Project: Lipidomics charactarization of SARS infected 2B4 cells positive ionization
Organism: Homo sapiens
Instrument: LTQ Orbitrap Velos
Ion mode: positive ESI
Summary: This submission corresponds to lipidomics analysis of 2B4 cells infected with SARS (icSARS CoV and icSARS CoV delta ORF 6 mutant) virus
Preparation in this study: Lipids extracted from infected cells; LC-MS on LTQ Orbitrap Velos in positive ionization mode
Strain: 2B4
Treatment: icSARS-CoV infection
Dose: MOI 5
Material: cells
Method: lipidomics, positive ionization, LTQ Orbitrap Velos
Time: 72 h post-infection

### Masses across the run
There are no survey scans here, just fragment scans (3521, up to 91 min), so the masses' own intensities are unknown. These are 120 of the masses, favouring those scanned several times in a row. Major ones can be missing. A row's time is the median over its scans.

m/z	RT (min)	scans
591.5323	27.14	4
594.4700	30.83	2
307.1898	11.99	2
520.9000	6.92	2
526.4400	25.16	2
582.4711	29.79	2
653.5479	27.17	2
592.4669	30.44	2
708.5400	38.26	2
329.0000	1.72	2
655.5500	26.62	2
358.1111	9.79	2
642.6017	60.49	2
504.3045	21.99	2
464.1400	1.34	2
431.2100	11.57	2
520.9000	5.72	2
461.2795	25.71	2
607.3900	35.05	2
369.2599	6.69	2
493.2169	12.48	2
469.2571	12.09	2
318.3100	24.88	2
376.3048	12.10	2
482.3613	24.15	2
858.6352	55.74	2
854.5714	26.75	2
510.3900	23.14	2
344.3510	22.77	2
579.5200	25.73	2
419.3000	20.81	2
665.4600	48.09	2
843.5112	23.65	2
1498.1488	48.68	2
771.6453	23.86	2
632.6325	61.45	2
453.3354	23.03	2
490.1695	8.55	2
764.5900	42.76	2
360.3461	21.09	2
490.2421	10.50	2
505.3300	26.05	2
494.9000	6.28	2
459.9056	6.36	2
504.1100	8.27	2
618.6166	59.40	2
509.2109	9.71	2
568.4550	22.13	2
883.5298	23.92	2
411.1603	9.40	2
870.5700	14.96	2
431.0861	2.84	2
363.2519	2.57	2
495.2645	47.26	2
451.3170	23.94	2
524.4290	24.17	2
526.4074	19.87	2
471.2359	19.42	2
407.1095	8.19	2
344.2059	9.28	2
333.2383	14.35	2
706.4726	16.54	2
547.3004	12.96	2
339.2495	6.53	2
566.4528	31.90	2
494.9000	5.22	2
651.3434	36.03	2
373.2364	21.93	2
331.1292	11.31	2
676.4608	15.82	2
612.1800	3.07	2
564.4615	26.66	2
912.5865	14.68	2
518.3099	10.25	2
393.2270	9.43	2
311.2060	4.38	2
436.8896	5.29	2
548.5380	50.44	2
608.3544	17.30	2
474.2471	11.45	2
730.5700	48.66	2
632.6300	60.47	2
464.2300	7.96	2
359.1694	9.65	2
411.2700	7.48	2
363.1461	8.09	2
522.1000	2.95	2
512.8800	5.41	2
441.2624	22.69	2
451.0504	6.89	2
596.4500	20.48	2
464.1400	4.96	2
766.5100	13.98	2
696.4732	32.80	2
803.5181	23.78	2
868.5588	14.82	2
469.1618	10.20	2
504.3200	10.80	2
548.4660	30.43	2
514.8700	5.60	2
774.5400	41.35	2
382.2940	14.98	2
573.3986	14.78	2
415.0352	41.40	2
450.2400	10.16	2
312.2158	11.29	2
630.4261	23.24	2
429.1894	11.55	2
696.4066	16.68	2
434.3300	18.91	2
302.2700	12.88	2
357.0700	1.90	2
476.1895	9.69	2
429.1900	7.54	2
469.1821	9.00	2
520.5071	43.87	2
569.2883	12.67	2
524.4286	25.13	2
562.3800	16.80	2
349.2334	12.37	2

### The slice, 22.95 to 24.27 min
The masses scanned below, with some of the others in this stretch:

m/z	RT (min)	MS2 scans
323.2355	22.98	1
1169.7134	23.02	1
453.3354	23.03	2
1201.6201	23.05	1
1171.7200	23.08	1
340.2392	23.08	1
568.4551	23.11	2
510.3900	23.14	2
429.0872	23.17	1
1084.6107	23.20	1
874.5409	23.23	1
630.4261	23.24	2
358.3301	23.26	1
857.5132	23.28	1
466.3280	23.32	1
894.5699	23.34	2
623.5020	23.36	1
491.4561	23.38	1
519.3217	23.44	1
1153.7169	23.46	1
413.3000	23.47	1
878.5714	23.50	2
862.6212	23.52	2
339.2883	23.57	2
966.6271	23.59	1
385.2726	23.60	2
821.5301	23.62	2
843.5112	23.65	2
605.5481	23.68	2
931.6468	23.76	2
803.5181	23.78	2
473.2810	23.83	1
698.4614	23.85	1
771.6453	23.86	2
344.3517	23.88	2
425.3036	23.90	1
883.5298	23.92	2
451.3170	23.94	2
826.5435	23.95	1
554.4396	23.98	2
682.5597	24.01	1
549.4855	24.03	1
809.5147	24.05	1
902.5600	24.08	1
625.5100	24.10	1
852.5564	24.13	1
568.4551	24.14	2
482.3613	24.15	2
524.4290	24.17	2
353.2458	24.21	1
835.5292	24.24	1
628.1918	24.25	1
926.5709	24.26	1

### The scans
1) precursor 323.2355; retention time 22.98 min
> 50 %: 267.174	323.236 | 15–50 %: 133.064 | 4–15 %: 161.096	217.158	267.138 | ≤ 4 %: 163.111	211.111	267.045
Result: Ion formula C23H31O+; adduct and structure open. Class: Benzene and substituted derivatives.
Fragment ions: 133.064 C9H9O+; 161.096 C11H13O+; 217.158 C15H21O+; 267.174 C19H23O+ (loss of C4H8); 323.236 C23H31O+ precursor

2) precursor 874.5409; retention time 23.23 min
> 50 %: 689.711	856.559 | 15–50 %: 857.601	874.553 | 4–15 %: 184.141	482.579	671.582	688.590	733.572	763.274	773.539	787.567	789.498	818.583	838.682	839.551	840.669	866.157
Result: Tentative composition C45H81NO13P+. This ion alone may not settle the call. Much of the strong signal is not assigned to this ion.

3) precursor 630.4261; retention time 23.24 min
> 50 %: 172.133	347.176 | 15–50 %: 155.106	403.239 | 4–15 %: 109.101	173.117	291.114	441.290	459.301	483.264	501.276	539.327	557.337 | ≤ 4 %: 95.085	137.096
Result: Tentative composition C37H61NO5P+.
Fragment ions: 109.101 C8H13+; 155.106 C9H15O2+; 172.133 C9H18NO2+; 291.114 C16H20O3P+; 347.176 C20H28O3P+; 403.239 C24H36O3P+; 459.301 C28H44O3P+; 501.276 C29H42O5P+; 557.337 C33H50O5P+ (loss of C4H11N)

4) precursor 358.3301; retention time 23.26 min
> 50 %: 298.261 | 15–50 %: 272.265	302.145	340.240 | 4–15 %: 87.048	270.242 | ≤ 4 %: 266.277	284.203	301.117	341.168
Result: Tentative composition C21H44NO3+. A better scan would help confirm this. Much of the strong signal is not assigned to this ion.

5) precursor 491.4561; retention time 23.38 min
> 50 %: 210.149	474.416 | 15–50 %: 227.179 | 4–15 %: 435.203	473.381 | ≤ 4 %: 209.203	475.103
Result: Candidate ion formulas, none certain: C31H59N2O2+, score 0.70. Top candidate: [M+H]+ of C31H58N2O2. Under C31H59N2O2+: fragment formulas: 227.179 C17H23+, 210.149 C12H20NO2+. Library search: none.

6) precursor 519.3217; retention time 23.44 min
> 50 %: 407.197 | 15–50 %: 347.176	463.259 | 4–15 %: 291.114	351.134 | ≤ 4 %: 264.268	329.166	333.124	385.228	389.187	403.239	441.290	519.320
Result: Neutral losses: C4H8 to 463.259. Candidate ion formulas, none certain: C32H43N2O4+, score 0.15. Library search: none.

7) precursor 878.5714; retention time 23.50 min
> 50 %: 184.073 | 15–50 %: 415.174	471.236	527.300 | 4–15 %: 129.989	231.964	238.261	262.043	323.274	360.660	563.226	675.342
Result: PC 44:12, C52H80NO8P, [M+H]+; phosphatidylcholine by its class-specific fragments.
Fragment ions: 184.073 C5H15NO4P+; 323.274 C24H35+

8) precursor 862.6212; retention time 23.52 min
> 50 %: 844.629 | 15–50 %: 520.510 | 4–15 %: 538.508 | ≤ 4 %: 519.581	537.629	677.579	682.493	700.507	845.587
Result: Tentative composition C46H88NO13+. A better scan would help confirm this. Much of the strong signal is not assigned to this ion.

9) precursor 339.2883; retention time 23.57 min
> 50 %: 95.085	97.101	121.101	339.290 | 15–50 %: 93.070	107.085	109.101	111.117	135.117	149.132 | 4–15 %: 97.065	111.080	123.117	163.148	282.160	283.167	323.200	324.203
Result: Ion formula C21H39O3+; adduct and structure open.
Fragment ions: 93.070 C7H9+; 95.085 C7H11+; 97.065 C6H9O+; 97.101 C7H13+; 107.085 C8H11+; 109.101 C8H13+; 111.080 C7H11O+; 111.117 C8H15+; 121.101 C9H13+; 123.117 C9H15+; 135.117 C10H15+; 149.132 C11H17+; 163.148 C12H19+; 339.290 C21H39O3+ precursor

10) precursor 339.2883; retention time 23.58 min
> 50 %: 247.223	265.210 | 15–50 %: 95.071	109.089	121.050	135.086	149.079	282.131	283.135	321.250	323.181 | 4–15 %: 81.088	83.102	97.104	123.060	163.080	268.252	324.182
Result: Tentative composition C21H39O3+. Much of the strong signal is not assigned to this ion.

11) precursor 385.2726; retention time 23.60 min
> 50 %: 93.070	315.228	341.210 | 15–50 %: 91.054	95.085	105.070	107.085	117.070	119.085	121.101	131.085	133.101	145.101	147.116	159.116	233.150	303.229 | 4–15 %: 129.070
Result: Ion formula C25H37O3+; adduct and structure open.
Fragment ions: 91.054 C7H7+; 93.070 C7H9+; 95.085 C7H11+; 105.070 C8H9+; 107.085 C8H11+; 117.070 C9H9+; 119.085 C9H11+; 121.101 C9H13+; 129.070 C10H9+; 131.085 C10H11+; 133.101 C10H13+; 145.101 C11H13+; 147.116 C11H15+; 159.116 C12H15+; 341.210 C22H29O3+ (loss of C3H8)

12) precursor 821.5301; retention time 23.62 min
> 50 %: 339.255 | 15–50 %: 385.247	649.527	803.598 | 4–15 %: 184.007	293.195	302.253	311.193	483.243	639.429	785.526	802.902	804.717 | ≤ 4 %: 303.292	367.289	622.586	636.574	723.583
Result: Tentative composition C46H78O10P+. A better scan would help confirm this.

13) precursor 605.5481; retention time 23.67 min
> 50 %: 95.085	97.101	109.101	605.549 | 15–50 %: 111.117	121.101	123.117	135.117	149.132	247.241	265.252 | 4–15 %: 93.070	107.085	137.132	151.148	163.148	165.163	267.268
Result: Likely formula C39H74O5 ([M+H-H2O]+, ion C39H73O4+). Class: Glycerolipids.
Fragment ions: 93.070 C7H9+; 95.085 C7H11+; 97.101 C7H13+; 107.085 C8H11+; 109.101 C8H13+; 111.117 C8H15+; 121.101 C9H13+; 123.117 C9H15+; 135.117 C10H15+; 137.132 C10H17+; 149.132 C11H17+; 151.148 C11H19+; 163.148 C12H19+; 165.163 C12H21+; 247.241 C18H31+; 265.252 C18H33O+; 267.268 C18H35O+; 605.549 C39H73O4+ precursor

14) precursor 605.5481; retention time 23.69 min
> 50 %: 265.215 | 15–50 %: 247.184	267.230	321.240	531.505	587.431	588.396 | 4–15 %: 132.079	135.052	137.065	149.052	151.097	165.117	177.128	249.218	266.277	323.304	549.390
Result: Likely formula C39H74O5 ([M+H-H2O]+, ion C39H73O4+). Class: Glycerolipids. A better scan would help confirm this.
Fragment ions: 177.128 C12H17O+; 265.215 C17H29O2+; 267.230 C17H31O2+

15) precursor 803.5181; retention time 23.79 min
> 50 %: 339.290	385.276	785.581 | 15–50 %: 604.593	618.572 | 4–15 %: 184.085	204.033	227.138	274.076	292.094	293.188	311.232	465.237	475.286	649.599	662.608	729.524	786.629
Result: Tentative composition C46H76O9P+.
Fragment ions: 339.290 C21H39O3+; 465.237 C25H38O6P+; 618.572 C44H74O+•; 729.524 C44H74O6P+ (loss of C2H2O3)

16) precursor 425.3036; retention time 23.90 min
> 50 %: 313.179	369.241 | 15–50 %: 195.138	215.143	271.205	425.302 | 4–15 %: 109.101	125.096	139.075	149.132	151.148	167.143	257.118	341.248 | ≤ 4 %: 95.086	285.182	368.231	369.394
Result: Likely formula C28H40O3 ([M+H]+, ion C28H41O3+).
Fragment ions: 109.101 C8H13+; 125.096 C8H13O+; 139.075 C8H11O2+; 149.132 C11H17+; 151.148 C11H19+; 167.143 C11H19O+; 195.138 C12H19O2+; 215.143 C15H19O+; 257.118 C16H17O3+; 271.205 C19H27O+; 313.179 C20H25O3+; 341.248 C23H33O2+ (loss of C5H8O); 369.241 C24H33O3+ (loss of C4H8); 425.302 C28H41O3+ precursor

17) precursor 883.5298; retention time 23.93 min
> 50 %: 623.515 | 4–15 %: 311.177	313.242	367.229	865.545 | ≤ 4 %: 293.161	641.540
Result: Tentatively the lipid PI 38:6 (C47H79O13P, [M+H]+). A better scan would help confirm this.
Fragment ions: 311.177 C17H28O3P+

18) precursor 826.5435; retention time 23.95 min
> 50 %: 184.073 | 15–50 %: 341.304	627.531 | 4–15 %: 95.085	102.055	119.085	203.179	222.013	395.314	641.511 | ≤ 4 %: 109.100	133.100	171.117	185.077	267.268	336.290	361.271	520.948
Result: Low-mass fragments fit 119.085 C9H11+, 102.055 C4H8NO2+, 95.085 C7H11+. No formula scored well. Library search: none.

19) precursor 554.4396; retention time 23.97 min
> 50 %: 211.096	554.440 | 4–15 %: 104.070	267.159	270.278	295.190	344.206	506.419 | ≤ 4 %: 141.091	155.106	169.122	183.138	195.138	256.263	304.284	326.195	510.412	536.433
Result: Tentative composition C32H60NO6+.
Fragment ions: 104.070 C4H10NO2+; 195.138 C12H19O2+; 211.096 C11H15O4+; 267.159 C15H23O4+; 270.278 C17H36NO+; 295.190 C17H27O4+; 304.284 C17H38NO3+; 344.206 C17H30NO6+; 506.419 C31H56NO4+ (loss of CH4O2); 554.440 C32H60NO6+ precursor

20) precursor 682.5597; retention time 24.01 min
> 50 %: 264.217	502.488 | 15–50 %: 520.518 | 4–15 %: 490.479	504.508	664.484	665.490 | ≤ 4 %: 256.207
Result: Tentative composition C40H76NO7+. A better scan would help confirm this.

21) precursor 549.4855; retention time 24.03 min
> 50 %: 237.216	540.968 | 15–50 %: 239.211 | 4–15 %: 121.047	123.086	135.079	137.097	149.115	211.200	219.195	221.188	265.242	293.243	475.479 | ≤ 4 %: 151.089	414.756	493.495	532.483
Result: Ion formula C35H65O4+; adduct and structure open. A better scan would help confirm this. Much of the strong signal is not assigned to this ion.

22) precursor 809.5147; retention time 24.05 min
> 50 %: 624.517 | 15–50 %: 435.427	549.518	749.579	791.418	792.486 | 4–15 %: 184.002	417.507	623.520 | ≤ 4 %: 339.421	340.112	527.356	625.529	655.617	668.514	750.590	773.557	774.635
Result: Tentative composition C41H78O13P+. A better scan would help confirm this.

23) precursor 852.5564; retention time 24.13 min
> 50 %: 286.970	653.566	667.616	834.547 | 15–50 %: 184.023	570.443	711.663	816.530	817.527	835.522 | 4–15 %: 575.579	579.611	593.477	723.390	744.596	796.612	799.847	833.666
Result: Tentative composition C43H83NO13P+. This ion alone may not settle the call.

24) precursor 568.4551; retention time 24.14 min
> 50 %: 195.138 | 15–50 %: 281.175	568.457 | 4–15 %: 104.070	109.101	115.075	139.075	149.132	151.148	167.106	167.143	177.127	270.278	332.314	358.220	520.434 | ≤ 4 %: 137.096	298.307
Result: Ion formula C33H62NO6+; adduct and structure open.
Fragment ions: 104.070 C4H10NO2+; 109.101 C8H13+; 115.075 C6H11O2+; 139.075 C8H11O2+; 149.132 C11H17+; 151.148 C11H19+; 167.106 C10H15O2+; 167.143 C11H19O+; 177.127 C12H17O+; 195.138 C12H19O2+; 270.278 C17H36NO+; 281.175 C16H25O4+; 332.314 C19H42NO3+; 358.220 C18H32NO6+; 520.434 C32H58NO4+ (loss of CH4O2); 568.457 C33H62NO6+ precursor

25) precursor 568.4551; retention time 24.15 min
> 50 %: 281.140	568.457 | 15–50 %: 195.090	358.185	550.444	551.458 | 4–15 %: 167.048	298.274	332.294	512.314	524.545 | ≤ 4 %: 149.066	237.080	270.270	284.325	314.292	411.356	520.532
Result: Tentative composition C33H62NO6+.

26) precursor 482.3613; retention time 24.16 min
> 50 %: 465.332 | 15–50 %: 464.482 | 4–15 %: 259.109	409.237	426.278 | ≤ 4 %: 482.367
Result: Candidate ion formulas, none certain: C24H53NO6P+, score 0.15. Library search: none.

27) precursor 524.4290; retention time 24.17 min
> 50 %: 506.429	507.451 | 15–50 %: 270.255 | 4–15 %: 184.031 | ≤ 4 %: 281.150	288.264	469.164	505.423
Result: Tentative composition C31H58NO5+. A better scan would help confirm this. Much of the strong signal is not assigned to this ion.

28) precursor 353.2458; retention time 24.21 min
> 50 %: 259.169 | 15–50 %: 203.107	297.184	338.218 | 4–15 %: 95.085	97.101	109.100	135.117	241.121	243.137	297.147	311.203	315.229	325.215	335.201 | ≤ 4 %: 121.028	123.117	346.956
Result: Neutral losses: C4H8 to 297.184. Low-mass fragments fit 109.100 C8H13+, 95.085 C7H11+. Candidate ion formulas, none certain: C24H33O2+, score 0.43. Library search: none.

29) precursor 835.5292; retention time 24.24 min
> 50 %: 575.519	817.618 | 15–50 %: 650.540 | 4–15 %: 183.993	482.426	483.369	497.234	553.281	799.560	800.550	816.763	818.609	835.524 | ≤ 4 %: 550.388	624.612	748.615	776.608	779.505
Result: Tentative composition C48H76NaO10+.
Fragment ions: 483.369 C28H51O6+; 497.234 C23H38NaO10+; 553.281 C32H41O8+; 575.519 C41H67O+; 835.524 C48H76NaO10+ precursor

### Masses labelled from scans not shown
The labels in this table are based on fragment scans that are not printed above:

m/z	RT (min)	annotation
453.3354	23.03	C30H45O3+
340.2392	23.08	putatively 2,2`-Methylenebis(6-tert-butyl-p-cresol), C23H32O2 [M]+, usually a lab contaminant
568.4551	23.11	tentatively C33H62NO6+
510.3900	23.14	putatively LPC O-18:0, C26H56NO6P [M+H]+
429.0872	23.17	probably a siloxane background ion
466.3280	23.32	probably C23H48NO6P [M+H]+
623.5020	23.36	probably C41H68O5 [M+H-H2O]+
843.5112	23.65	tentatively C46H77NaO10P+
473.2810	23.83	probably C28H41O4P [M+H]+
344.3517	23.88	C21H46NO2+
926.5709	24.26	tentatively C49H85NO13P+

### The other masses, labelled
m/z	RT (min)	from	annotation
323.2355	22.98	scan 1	C23H31O+
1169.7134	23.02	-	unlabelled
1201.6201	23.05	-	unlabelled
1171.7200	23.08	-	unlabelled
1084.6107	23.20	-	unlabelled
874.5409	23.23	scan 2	tentatively C45H81NO13P+ (the spectrum may be mixed)
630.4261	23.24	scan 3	tentatively C37H61NO5P+
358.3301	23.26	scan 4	tentatively C21H44NO3+ (the spectrum may be mixed)
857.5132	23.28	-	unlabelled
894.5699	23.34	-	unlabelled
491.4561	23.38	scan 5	unlabelled
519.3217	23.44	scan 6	unlabelled
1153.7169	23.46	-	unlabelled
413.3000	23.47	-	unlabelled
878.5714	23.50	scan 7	PC 44:12, C52H80NO8P [M+H]+
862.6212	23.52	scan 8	tentatively C46H88NO13+ (the spectrum may be mixed)
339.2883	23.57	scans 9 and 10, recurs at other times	C21H39O3+ (perhaps background, or a peak's tail)
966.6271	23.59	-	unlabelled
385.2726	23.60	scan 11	C25H37O3+
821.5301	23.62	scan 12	tentatively C46H78O10P+
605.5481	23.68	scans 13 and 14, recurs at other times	probably C39H74O5 [M+H-H2O]+ (perhaps background, or a peak's tail)
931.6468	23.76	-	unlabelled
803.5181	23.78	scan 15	tentatively C46H76O9P+
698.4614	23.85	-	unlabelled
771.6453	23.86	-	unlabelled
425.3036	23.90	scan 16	probably C28H40O3 [M+H]+
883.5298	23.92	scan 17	tentatively PI 38:6, C47H79O13P [M+H]+
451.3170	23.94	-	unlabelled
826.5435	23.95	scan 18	unlabelled
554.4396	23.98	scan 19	tentatively C32H60NO6+
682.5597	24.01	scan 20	tentatively C40H76NO7+
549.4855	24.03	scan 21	probably C35H65O4+ (the spectrum may be mixed)
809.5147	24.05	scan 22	tentatively C41H78O13P+
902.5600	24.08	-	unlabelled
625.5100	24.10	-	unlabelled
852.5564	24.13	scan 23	tentatively C43H83NO13P+
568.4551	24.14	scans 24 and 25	C33H62NO6+
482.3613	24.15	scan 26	unlabelled
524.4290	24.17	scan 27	tentatively C31H58NO5+ (the spectrum may be mixed)
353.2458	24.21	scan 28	unlabelled
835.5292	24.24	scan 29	tentatively C48H76NaO10+
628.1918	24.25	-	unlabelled